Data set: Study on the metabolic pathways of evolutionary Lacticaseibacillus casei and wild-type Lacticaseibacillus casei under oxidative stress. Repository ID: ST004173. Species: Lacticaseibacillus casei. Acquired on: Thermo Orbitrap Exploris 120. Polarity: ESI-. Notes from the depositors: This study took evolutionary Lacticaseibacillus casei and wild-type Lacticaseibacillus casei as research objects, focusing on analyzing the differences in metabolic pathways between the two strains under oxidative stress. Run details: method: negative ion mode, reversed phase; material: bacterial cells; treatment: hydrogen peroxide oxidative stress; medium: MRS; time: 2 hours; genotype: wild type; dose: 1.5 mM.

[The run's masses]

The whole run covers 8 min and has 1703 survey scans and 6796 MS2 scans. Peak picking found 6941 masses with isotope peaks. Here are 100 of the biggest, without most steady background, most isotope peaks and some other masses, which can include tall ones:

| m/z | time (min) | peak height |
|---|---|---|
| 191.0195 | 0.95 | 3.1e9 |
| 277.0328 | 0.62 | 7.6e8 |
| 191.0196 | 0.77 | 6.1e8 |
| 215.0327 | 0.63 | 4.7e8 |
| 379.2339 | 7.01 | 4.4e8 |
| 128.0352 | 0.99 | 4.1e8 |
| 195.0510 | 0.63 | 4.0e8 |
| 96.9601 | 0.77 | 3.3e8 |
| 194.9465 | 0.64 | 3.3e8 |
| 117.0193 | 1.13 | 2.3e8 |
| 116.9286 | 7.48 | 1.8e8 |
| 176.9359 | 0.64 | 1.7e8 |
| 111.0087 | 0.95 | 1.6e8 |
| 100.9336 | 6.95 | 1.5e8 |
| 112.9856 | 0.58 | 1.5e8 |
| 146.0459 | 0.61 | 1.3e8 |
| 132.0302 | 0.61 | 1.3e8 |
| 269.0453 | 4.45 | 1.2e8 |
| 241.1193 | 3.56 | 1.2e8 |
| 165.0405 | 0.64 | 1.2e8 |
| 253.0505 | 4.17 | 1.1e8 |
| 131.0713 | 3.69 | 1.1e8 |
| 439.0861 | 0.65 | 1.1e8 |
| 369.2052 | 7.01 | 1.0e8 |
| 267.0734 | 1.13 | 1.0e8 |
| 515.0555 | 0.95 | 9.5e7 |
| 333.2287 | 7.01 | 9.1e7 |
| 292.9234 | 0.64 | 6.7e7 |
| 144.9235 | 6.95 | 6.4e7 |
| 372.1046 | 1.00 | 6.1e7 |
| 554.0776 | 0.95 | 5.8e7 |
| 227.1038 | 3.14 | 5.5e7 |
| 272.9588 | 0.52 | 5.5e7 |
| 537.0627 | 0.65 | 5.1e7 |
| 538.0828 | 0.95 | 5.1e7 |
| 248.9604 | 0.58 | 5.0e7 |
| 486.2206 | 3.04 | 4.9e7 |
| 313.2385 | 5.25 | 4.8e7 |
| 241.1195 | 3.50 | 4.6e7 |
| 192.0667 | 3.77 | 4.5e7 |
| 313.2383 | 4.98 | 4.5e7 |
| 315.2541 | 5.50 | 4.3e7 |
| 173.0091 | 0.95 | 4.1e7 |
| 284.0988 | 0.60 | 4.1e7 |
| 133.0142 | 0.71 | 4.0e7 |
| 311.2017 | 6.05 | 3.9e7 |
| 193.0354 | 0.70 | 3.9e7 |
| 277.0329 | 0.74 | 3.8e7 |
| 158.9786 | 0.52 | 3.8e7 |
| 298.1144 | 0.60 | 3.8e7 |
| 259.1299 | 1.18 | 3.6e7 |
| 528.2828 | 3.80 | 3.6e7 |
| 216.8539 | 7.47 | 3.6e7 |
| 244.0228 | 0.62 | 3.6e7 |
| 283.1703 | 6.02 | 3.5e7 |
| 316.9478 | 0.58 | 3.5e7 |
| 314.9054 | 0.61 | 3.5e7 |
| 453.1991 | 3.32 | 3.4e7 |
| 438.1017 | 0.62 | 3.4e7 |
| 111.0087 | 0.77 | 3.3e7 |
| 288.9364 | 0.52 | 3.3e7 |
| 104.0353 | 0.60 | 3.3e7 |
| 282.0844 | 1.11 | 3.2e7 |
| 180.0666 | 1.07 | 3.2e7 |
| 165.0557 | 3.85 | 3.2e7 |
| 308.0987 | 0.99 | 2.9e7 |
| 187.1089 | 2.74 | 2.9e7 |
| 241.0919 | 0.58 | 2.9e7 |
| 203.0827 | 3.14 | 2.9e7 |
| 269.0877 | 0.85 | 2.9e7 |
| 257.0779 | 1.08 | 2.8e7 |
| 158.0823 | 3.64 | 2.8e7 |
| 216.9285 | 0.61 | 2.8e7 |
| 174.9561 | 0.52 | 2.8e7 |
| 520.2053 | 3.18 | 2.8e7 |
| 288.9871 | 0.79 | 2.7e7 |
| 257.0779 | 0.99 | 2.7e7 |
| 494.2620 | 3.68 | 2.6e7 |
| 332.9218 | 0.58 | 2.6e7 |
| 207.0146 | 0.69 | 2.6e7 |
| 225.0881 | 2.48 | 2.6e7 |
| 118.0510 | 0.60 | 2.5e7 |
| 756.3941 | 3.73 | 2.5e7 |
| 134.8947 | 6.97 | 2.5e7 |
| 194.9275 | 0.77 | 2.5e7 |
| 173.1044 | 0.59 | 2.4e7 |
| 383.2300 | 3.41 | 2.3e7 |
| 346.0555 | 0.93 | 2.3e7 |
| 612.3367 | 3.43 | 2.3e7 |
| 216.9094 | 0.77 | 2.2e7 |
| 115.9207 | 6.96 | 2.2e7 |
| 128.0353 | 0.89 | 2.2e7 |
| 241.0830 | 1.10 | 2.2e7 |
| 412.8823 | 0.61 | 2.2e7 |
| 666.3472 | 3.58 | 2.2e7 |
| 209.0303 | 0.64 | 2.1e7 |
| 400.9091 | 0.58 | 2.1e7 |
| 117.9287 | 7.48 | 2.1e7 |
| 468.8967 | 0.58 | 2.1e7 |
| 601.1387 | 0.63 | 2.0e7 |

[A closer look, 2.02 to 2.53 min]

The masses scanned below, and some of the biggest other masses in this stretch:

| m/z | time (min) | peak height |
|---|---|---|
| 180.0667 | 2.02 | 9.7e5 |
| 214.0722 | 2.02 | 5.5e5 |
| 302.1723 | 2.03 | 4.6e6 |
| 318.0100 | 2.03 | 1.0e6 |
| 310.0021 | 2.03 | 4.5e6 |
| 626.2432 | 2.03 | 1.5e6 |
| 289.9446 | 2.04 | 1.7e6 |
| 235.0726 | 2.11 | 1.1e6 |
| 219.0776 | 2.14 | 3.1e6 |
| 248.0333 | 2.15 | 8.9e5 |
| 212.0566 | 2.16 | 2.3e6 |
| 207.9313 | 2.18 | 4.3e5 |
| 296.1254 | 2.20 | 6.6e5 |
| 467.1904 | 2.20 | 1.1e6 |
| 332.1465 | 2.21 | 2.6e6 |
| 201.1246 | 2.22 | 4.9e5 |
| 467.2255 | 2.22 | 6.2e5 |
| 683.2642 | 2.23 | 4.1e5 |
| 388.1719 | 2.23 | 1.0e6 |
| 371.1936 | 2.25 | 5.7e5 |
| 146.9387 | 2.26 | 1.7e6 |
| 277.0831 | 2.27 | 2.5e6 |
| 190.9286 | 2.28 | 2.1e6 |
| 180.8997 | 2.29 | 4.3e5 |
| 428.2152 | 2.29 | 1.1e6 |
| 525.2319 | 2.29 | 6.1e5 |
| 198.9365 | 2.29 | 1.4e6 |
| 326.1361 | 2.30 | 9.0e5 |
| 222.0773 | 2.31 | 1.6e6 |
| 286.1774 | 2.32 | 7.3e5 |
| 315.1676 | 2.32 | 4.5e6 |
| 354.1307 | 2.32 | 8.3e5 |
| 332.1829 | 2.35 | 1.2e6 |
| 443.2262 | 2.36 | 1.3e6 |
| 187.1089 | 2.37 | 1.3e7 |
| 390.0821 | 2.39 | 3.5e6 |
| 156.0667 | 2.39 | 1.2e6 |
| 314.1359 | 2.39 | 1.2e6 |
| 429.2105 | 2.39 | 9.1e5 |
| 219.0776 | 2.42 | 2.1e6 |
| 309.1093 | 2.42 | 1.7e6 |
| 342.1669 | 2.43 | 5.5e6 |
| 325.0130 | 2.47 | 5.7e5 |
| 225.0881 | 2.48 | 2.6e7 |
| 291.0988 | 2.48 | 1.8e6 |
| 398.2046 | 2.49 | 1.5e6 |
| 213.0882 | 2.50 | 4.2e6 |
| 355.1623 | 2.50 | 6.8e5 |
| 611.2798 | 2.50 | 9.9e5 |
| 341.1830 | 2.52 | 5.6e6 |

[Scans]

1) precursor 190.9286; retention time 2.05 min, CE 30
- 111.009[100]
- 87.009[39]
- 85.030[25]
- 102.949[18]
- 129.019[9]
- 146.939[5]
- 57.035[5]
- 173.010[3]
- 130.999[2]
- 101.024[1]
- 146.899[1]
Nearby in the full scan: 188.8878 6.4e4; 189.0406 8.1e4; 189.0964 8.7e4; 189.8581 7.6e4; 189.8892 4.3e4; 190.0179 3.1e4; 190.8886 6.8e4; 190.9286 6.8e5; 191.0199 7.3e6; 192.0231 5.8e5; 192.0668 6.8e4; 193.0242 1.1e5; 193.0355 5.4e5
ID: Reads as inorganic or metal-containing ion. Confidence 0.80. The spectrum may be mixed.

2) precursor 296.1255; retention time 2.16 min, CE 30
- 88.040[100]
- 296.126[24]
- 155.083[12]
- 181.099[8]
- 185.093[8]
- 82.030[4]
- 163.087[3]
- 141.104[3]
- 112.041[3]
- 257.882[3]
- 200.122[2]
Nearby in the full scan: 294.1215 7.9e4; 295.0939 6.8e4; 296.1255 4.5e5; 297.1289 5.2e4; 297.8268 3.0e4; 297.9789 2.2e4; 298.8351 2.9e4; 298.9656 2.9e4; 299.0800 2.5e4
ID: C13H18N3O5-; most likely C13H19N3O5 as [M-H]-. No structure assigned. Confidence 0.99.
Possible structures for C13H19N3O5 [M-H]- (probability): CC(NC(=O)C1CCCN1C(=O)C1CCC(=O)N1)C(=O)O (in silico) 0.16; not listed 0.84
Fragment ions: 88.040 C3H6NO2-; 155.083 C7H11N2O2-; 181.099 C9H13N2O2-; 185.093 C8H13N2O3-; 296.126 C13H18N3O5- (precursor)

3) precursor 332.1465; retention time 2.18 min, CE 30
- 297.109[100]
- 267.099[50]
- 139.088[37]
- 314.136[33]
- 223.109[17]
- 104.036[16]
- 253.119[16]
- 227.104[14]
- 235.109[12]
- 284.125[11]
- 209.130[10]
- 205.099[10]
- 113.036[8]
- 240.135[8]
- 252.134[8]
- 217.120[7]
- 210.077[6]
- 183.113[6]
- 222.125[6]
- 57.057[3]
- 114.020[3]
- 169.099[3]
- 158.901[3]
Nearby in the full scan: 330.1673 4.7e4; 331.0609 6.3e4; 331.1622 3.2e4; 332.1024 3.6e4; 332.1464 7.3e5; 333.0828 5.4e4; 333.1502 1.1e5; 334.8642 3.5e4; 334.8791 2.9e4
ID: C13H22N3O7-; most likely C13H23N3O7 as [M-H]-. No structure assigned. Confidence 1.00. Class: Polypeptides.
Possible structures for C13H23N3O7 [M-H]- (probability): Asp-Leu-Ser, CC(C)CC(NC(=O)C(N)CC(=O)O)C(=O)NC(CO)C(=O)O 0.21; Asp-Ile-Ser, CCC(C)C(NC(=O)C(N)CC(=O)O)C(=O)NC(CO)C(=O)O 0.11; not listed 0.68
Fragment ions: 104.036 C3H6NO3-; 113.036 C4H5N2O2-; 139.088 C7H11N2O-; 183.113 C9H15N2O2-; 205.099 C11H13N2O2-; 209.130 C11H17N2O2-; 210.077 C10H12NO4-; 217.120 C9H17N2O4-; 222.125 C11H16N3O2-; 223.109 C11H15N2O3-; 227.104 C10H15N2O4-; 235.109 C12H15N2O3-; 240.135 C11H18N3O3- (loss of C2H4O4); 253.119 C12H17N2O4- (loss of CH5NO3); 267.099 C12H15N2O5-; 284.125 C12H18N3O5- (loss of CH4O2); 297.109 C13H17N2O6- (loss of H2O + NH3); 314.136 C13H20N3O6- (loss of H2O)

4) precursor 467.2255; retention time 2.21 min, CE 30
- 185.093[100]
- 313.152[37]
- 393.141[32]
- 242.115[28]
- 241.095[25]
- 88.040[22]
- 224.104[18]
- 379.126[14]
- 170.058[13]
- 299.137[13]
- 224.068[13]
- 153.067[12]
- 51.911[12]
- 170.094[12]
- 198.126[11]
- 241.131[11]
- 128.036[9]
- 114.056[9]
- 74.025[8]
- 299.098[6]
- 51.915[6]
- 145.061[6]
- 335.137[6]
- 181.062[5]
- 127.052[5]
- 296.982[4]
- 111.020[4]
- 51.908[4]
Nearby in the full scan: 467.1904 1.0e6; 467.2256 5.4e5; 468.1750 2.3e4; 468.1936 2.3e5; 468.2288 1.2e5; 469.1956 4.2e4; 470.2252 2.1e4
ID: [M-H]- of C20H32N6O7; probably CC(NC(=O)C1CCCN1C(=O)CNC(=O)C(C)NC(=O)C1CCCN1C(=O)CN)C(=O)O or a near isomer. Confidence 0.71. The spectrum may be mixed.
Fragment ions: 74.025 C2H4NO2-; 88.040 C3H6NO2-; 111.020 C4H3N2O2-; 114.056 C5H8NO2-; 127.052 C5H7N2O2-; 128.036 C5H6NO3-; 145.061 C5H9N2O3-; 153.067 C7H9N2O2-; 170.058 C6H8N3O3-; 170.094 C7H12N3O2-; 181.062 C8H9N2O3-; 185.093 C8H13N2O3-; 224.068 C9H10N3O4-; 224.104 C10H14N3O3-; 241.095 C11H15NO5-•; 241.131 C10H17N4O3-; 242.115 C10H16N3O4-; 299.137 C12H19N4O5-; 313.152 C13H21N4O5-; 379.126 C16H19N4O7- (loss of C4H12N2); 393.141 C17H21N4O7- (loss of C3H10N2)

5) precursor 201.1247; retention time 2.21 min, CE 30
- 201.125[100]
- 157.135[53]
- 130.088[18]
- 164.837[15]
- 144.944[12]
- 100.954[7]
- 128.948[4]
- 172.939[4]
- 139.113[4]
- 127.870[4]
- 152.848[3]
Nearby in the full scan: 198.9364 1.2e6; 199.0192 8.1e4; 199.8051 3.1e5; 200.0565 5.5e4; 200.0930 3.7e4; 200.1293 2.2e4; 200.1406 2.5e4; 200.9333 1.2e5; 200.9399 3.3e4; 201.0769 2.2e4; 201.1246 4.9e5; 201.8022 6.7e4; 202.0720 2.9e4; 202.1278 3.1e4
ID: C9H17N2O3-; most likely C9H18N2O3 as [M-H]-. No structure assigned. Confidence 0.98.
Possible structures for C9H18N2O3 [M-H]- (probability): Ala-Ile, CCC(C)C(NC(=O)C(C)N)C(=O)O 0.13; Ala-Leu, CC(C)CC(NC(=O)C(C)N)C(=O)O 0.11; not listed 0.76
Fragment ions: 130.088 C6H12NO2- (loss of C3H5NO); 157.135 C8H17N2O- (loss of CO2); 201.125 C9H17N2O3- (precursor)

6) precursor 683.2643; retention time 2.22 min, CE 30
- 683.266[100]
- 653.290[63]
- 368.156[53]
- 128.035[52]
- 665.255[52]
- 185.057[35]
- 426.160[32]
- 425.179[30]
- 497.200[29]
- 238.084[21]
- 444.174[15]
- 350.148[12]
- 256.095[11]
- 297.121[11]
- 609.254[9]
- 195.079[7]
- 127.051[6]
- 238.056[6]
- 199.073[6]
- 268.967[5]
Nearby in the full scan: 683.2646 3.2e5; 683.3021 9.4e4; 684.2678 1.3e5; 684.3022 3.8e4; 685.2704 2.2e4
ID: Mass differences fit H2O to 665.255. Small ions: 128.035 C5H6NO3-, 127.051 C5H7N2O2-.

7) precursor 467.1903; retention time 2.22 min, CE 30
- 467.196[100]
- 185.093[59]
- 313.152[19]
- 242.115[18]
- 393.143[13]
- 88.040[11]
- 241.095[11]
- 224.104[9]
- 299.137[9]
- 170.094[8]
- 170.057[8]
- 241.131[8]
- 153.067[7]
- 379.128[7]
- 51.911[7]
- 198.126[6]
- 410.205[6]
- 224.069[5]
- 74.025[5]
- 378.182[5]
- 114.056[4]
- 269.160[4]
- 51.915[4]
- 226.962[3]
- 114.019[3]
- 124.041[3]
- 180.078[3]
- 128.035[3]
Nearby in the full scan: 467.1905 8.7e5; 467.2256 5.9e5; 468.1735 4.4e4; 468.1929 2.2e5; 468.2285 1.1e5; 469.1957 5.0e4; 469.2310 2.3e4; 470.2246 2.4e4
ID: Small ions: 170.094 C7H12N3O2-, 170.057 C6H8N3O3-, 114.056 C5H8NO2-, 88.040 C3H6NO2-, 74.025 C2H4NO2-.

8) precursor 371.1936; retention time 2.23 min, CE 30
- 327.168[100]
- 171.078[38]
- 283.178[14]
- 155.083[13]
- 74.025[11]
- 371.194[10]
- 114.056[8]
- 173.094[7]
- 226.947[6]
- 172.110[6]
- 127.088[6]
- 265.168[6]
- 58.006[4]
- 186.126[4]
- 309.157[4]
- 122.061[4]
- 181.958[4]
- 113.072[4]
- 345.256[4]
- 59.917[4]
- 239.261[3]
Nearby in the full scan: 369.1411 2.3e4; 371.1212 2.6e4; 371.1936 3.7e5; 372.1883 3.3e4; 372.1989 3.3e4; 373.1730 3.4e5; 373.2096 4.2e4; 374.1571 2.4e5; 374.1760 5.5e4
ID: C16H27N4O6-; most likely C16H28N4O6 as [M-H]-. No structure assigned. Confidence 0.98.
Possible structures for C16H28N4O6 [M-H]- (probability): CC(C)C(N)C(=O)NC(C(=O)N1CCCC1C(=O)NCC(=O)O)C(C)O (in silico) 0.19; not listed 0.81
Fragment ions: 74.025 C2H4NO2-; 114.056 C5H8NO2-; 122.061 C7H8NO-; 127.088 C6H11N2O-; 155.083 C7H11N2O2-; 171.078 C7H11N2O3-; 172.110 C7H14N3O2-; 173.094 C7H13N2O3-; 283.178 C13H23N4O3- (loss of C3H4O3); 309.157 C14H21N4O4- (loss of C2H6O2); 327.168 C14H23N4O5- (loss of C2H4O); 371.194 C16H27N4O6- (precursor)

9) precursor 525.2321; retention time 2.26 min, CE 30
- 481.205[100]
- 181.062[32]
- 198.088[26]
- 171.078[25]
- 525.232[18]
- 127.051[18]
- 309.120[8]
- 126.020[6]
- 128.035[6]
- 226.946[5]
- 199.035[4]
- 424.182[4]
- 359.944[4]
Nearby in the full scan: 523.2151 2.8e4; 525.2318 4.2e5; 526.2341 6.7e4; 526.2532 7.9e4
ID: C22H33N6O9-; most likely C22H34N6O9 as [M-H]-. No structure assigned. Confidence 0.99.
Possible structures for C22H34N6O9 [M-H]- (probability): CC(NC(=O)C1CCC(=O)N1)C(=O)NC(CCC(N)=O)C(=O)N1CCCC1C(=O)NC(C(=O)O)C(C)O (in silico) 0.14; not listed 0.86
Fragment ions: 126.020 C5H4NO3-; 127.051 C5H7N2O2-; 128.035 C5H6NO3-; 171.078 C7H11N2O3-; 181.062 C8H9N2O3-; 198.088 C8H12N3O3-; 199.035 C7H7N2O5-; 481.205 C20H29N6O8- (loss of C2H4O); 525.232 C22H33N6O9- (precursor)

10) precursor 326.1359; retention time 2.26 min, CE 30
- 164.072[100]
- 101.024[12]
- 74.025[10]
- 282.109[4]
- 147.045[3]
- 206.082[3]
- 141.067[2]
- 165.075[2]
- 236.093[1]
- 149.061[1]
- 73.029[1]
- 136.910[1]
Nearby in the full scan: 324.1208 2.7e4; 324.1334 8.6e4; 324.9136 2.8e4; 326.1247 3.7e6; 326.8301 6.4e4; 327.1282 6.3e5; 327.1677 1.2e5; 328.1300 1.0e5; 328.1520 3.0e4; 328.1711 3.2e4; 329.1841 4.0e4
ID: Formula candidates: C14H20N3O6-, score 0.93. If right, neutral C14H21N3O6, [M-H]-. Under C14H20N3O6-: assigned product ions: 282.109 C12H16N3O5-, 164.072 C9H10NO2-, 101.024 C4H5O3-, 74.025 C2H4NO2-. The spectrum may be mixed.

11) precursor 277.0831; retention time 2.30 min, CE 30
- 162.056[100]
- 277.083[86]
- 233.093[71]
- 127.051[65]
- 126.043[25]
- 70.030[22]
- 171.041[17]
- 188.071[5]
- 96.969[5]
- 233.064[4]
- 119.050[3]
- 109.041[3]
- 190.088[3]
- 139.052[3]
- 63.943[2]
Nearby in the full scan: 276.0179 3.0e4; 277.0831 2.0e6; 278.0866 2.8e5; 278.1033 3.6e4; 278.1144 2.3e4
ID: C13H13N2O5-; most likely C13H14N2O5 as [M-H]-. No structure assigned. Confidence 1.00.
Possible structures for C13H14N2O5 [M-H]- (probability): O=C(O)CC1NC(=O)C(Cc2ccc(O)cc2)NC1=O (in silico) 0.14; not listed 0.86
Fragment ions: 70.030 C3H4NO-; 126.043 C5H6N2O2-•; 127.051 C5H7N2O2-; 162.056 C9H8NO2-; 171.041 C6H7N2O4-; 188.071 C11H10NO2- (loss of C2H3NO3); 233.093 C12H13N2O3- (loss of CO2); 277.083 C13H13N2O5- (precursor)

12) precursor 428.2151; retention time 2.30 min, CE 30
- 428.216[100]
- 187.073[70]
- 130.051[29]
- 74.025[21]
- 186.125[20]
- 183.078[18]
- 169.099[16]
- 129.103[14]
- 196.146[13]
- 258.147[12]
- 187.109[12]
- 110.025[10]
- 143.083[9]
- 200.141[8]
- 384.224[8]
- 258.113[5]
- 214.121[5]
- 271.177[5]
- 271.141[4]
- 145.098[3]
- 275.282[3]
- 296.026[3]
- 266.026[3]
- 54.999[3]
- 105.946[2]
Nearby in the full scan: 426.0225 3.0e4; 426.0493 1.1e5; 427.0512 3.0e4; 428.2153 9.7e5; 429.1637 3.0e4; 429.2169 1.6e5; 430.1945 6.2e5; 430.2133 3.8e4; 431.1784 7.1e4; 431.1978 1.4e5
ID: C18H30N5O7-; most likely C18H31N5O7 as [M-H]-. No structure assigned. Confidence 0.98.
Fragment ions: 74.025 C2H4NO2-; 110.025 C5H4NO2-; 129.103 C6H13N2O-; 130.051 C5H8NO3-; 143.083 C6H11N2O2-; 145.098 C6H13N2O2-; 169.099 C8H13N2O2-; 183.078 C8H11N2O3-; 186.125 C8H16N3O2-; 187.073 C7H11N2O4-; 187.109 C8H15N2O3-; 196.146 C10H18N3O-; 200.141 C9H18N3O2-; 258.113 C15H16NO3-; 271.141 C11H19N4O4-; 271.177 C12H23N4O3-; 384.224 C17H30N5O5- (loss of CO2); 428.216 C18H30N5O7- (precursor)

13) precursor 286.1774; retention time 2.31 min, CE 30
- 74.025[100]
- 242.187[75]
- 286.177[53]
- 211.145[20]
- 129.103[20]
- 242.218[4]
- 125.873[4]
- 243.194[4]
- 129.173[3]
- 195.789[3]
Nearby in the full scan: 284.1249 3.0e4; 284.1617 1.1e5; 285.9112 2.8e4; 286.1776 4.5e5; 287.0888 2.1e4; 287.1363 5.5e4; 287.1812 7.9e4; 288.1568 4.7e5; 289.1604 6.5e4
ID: The ion is C13H24N3O4-. Confidence 1.00.
Fragment ions: 74.025 C2H4NO2-; 129.103 C6H13N2O-; 211.145 C11H19N2O2- (loss of C2H5NO2); 242.187 C12H24N3O2- (loss of CO2); 286.177 C13H24N3O4- (precursor)

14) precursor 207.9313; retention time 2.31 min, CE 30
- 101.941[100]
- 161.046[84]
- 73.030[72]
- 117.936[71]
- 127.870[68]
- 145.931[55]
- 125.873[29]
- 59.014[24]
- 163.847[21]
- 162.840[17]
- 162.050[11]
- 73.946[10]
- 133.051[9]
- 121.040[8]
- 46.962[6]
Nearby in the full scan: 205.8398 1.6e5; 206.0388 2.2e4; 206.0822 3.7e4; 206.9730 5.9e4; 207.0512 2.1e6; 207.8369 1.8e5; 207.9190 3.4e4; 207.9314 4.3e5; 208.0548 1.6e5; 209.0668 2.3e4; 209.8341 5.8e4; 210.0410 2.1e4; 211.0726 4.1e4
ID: Reads as inorganic or metal-containing ion. Confidence 0.80.

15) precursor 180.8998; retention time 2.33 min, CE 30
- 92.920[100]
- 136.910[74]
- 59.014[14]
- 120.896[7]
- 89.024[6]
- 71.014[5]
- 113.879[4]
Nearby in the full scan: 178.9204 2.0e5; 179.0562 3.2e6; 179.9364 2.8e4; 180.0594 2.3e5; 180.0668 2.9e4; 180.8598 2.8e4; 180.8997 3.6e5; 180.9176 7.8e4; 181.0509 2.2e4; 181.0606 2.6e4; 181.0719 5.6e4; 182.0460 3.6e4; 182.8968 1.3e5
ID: Reads as inorganic or metal-containing ion. A better scan would help confirm this. Confidence 0.78.

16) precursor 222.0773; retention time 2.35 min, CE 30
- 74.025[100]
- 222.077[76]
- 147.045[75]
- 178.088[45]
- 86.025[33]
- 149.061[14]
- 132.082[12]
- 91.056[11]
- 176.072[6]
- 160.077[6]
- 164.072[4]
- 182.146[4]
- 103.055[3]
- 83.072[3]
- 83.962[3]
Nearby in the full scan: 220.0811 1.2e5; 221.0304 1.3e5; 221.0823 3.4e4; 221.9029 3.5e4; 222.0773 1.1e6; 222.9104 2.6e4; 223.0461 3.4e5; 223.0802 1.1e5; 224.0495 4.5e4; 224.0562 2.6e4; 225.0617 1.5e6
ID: The ion is C11H12NO4-. Confidence 1.00.
Fragment ions: 74.025 C2H4NO2-; 86.025 C3H4NO2-; 91.056 C7H7-; 132.082 C9H10N- (loss of C2H2O4); 147.045 C9H7O2- (loss of C2H5NO2); 149.061 C9H9O2- (loss of C2H3NO2); 160.077 C10H10NO- (loss of CH2O3); 176.072 C10H10NO2- (loss of CH2O2); 178.088 C10H12NO2- (loss of CO2); 222.077 C11H12NO4- (precursor)

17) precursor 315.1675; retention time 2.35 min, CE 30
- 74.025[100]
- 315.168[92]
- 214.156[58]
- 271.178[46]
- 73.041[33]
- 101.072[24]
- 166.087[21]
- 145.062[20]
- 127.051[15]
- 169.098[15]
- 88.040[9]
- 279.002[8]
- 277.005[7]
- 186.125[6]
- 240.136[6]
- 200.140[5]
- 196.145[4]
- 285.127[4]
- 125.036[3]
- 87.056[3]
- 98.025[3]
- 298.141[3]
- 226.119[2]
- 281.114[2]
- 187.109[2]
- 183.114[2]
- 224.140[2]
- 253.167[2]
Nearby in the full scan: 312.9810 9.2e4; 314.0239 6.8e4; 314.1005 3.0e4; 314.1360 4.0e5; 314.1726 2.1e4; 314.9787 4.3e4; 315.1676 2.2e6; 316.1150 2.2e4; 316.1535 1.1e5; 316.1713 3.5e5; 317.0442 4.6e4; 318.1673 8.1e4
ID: The ion is C13H23N4O5-. Confidence 1.00.
Fragment ions: 73.041 C2H5N2O-; 74.025 C2H4NO2-; 88.040 C3H6NO2-; 101.072 C4H9N2O-; 127.051 C5H7N2O2-; 145.062 C5H9N2O3-; 166.087 C9H12NO2-; 169.098 C8H13N2O2-; 186.125 C8H16N3O2-; 200.140 C9H18N3O2-; 214.156 C10H20N3O2-; 240.136 C11H18N3O3- (loss of C2H5NO2); 271.178 C12H23N4O3- (loss of CO2); 315.168 C13H23N4O5- (precursor)

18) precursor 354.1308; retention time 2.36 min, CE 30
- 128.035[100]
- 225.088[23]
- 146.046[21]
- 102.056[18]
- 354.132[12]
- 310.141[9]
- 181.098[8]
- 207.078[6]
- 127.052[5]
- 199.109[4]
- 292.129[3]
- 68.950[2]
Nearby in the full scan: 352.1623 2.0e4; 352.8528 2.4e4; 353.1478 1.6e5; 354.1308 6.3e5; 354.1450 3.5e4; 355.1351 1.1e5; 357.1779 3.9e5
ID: The ion is C15H20N3O7-. Confidence 1.00.
Fragment ions: 102.056 C4H8NO2-; 127.052 C5H7N2O2-; 128.035 C5H6NO3-; 146.046 C5H8NO4-; 181.098 C9H13N2O2-; 199.109 C9H15N2O3-; 207.078 C10H11N2O3-; 225.088 C10H13N2O4-; 310.141 C14H20N3O5- (loss of CO2); 354.132 C15H20N3O7- (precursor)

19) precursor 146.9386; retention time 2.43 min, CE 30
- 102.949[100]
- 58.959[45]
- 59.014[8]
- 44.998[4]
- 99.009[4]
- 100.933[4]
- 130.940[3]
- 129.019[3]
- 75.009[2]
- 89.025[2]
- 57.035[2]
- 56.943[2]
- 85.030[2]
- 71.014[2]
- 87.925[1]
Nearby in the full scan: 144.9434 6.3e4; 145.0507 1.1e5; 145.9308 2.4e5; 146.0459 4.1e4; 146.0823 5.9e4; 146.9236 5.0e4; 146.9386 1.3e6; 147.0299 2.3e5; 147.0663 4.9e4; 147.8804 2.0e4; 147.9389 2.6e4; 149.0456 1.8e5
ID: Reads as iron adduct ion (FeC2H3O4-). Confidence 0.97.

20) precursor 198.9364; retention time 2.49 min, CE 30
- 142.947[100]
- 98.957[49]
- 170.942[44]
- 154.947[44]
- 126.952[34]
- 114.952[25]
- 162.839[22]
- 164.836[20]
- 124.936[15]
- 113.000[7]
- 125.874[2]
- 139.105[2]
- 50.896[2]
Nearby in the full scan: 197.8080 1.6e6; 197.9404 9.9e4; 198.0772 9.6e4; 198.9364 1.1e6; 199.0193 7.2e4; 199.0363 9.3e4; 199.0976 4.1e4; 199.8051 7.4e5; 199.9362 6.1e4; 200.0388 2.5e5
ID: Reads as inorganic or metal-containing ion. Confidence 0.80.

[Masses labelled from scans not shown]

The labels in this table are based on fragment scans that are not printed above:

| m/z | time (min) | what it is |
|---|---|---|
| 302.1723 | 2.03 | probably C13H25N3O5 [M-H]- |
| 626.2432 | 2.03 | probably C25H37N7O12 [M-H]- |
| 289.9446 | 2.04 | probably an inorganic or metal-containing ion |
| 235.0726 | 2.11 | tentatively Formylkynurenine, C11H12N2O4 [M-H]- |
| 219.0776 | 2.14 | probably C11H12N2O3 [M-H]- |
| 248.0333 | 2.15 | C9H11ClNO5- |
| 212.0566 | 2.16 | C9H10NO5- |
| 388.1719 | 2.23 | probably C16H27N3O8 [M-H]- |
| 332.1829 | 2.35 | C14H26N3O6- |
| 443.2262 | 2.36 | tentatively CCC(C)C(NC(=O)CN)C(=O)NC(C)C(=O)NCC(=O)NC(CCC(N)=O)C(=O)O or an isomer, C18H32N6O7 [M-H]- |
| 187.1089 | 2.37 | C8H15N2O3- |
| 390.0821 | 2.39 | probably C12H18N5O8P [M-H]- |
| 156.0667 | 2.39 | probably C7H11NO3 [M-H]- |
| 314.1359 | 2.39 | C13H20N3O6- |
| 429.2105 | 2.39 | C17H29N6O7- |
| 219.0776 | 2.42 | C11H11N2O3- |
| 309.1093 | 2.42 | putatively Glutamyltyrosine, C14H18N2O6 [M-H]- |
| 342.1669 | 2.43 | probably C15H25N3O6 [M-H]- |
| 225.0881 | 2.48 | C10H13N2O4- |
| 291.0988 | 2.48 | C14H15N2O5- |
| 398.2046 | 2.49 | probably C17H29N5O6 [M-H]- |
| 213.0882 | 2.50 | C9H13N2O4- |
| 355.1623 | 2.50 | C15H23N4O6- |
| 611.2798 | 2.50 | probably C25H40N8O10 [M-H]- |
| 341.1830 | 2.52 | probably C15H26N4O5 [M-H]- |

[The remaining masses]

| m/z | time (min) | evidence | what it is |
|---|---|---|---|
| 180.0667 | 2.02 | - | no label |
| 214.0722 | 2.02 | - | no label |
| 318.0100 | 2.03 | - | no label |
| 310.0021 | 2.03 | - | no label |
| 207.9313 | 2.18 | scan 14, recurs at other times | probably an inorganic or metal-containing ion (perhaps background, or a peak's tail) |
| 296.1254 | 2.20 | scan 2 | probably C13H19N3O5 [M-H]- |
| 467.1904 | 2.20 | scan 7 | no label |
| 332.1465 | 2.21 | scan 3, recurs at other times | probably C13H23N3O7 [M-H]- (perhaps background, or a peak's tail) |
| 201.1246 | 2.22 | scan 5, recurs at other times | probably C9H18N2O3 [M-H]- (perhaps background, or a peak's tail) |
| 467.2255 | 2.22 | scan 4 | likely CC(NC(=O)C1CCCN1C(=O)CNC(=O)C(C)NC(=O)C1CCCN1C(=O)CN)C(=O)O or an isomer, C20H32N6O7 [M-H]- (the spectrum may be mixed) |
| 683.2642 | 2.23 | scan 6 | no label |
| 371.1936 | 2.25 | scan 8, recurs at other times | probably C16H28N4O6 [M-H]- (perhaps background, or a peak's tail) |
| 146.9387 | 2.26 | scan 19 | probably an iron adduct ion |
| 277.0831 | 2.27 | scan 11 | probably C13H14N2O5 [M-H]- |
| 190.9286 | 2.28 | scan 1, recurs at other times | probably an inorganic or metal-containing ion (perhaps background, or a peak's tail) |
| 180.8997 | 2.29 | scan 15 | probably an inorganic or metal-containing ion |
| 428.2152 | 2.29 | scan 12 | probably C18H31N5O7 [M-H]- |
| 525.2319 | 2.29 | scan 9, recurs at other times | probably C22H34N6O9 [M-H]- (perhaps background, or a peak's tail) |
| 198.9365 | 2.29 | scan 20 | probably an inorganic or metal-containing ion |
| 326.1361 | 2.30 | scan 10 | no label |
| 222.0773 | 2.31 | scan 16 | C11H12NO4- |
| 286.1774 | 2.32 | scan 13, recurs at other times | C13H24N3O4- (perhaps background, or a peak's tail) |
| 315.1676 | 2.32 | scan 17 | C13H23N4O5- |
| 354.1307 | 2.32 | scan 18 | C15H20N3O7- |
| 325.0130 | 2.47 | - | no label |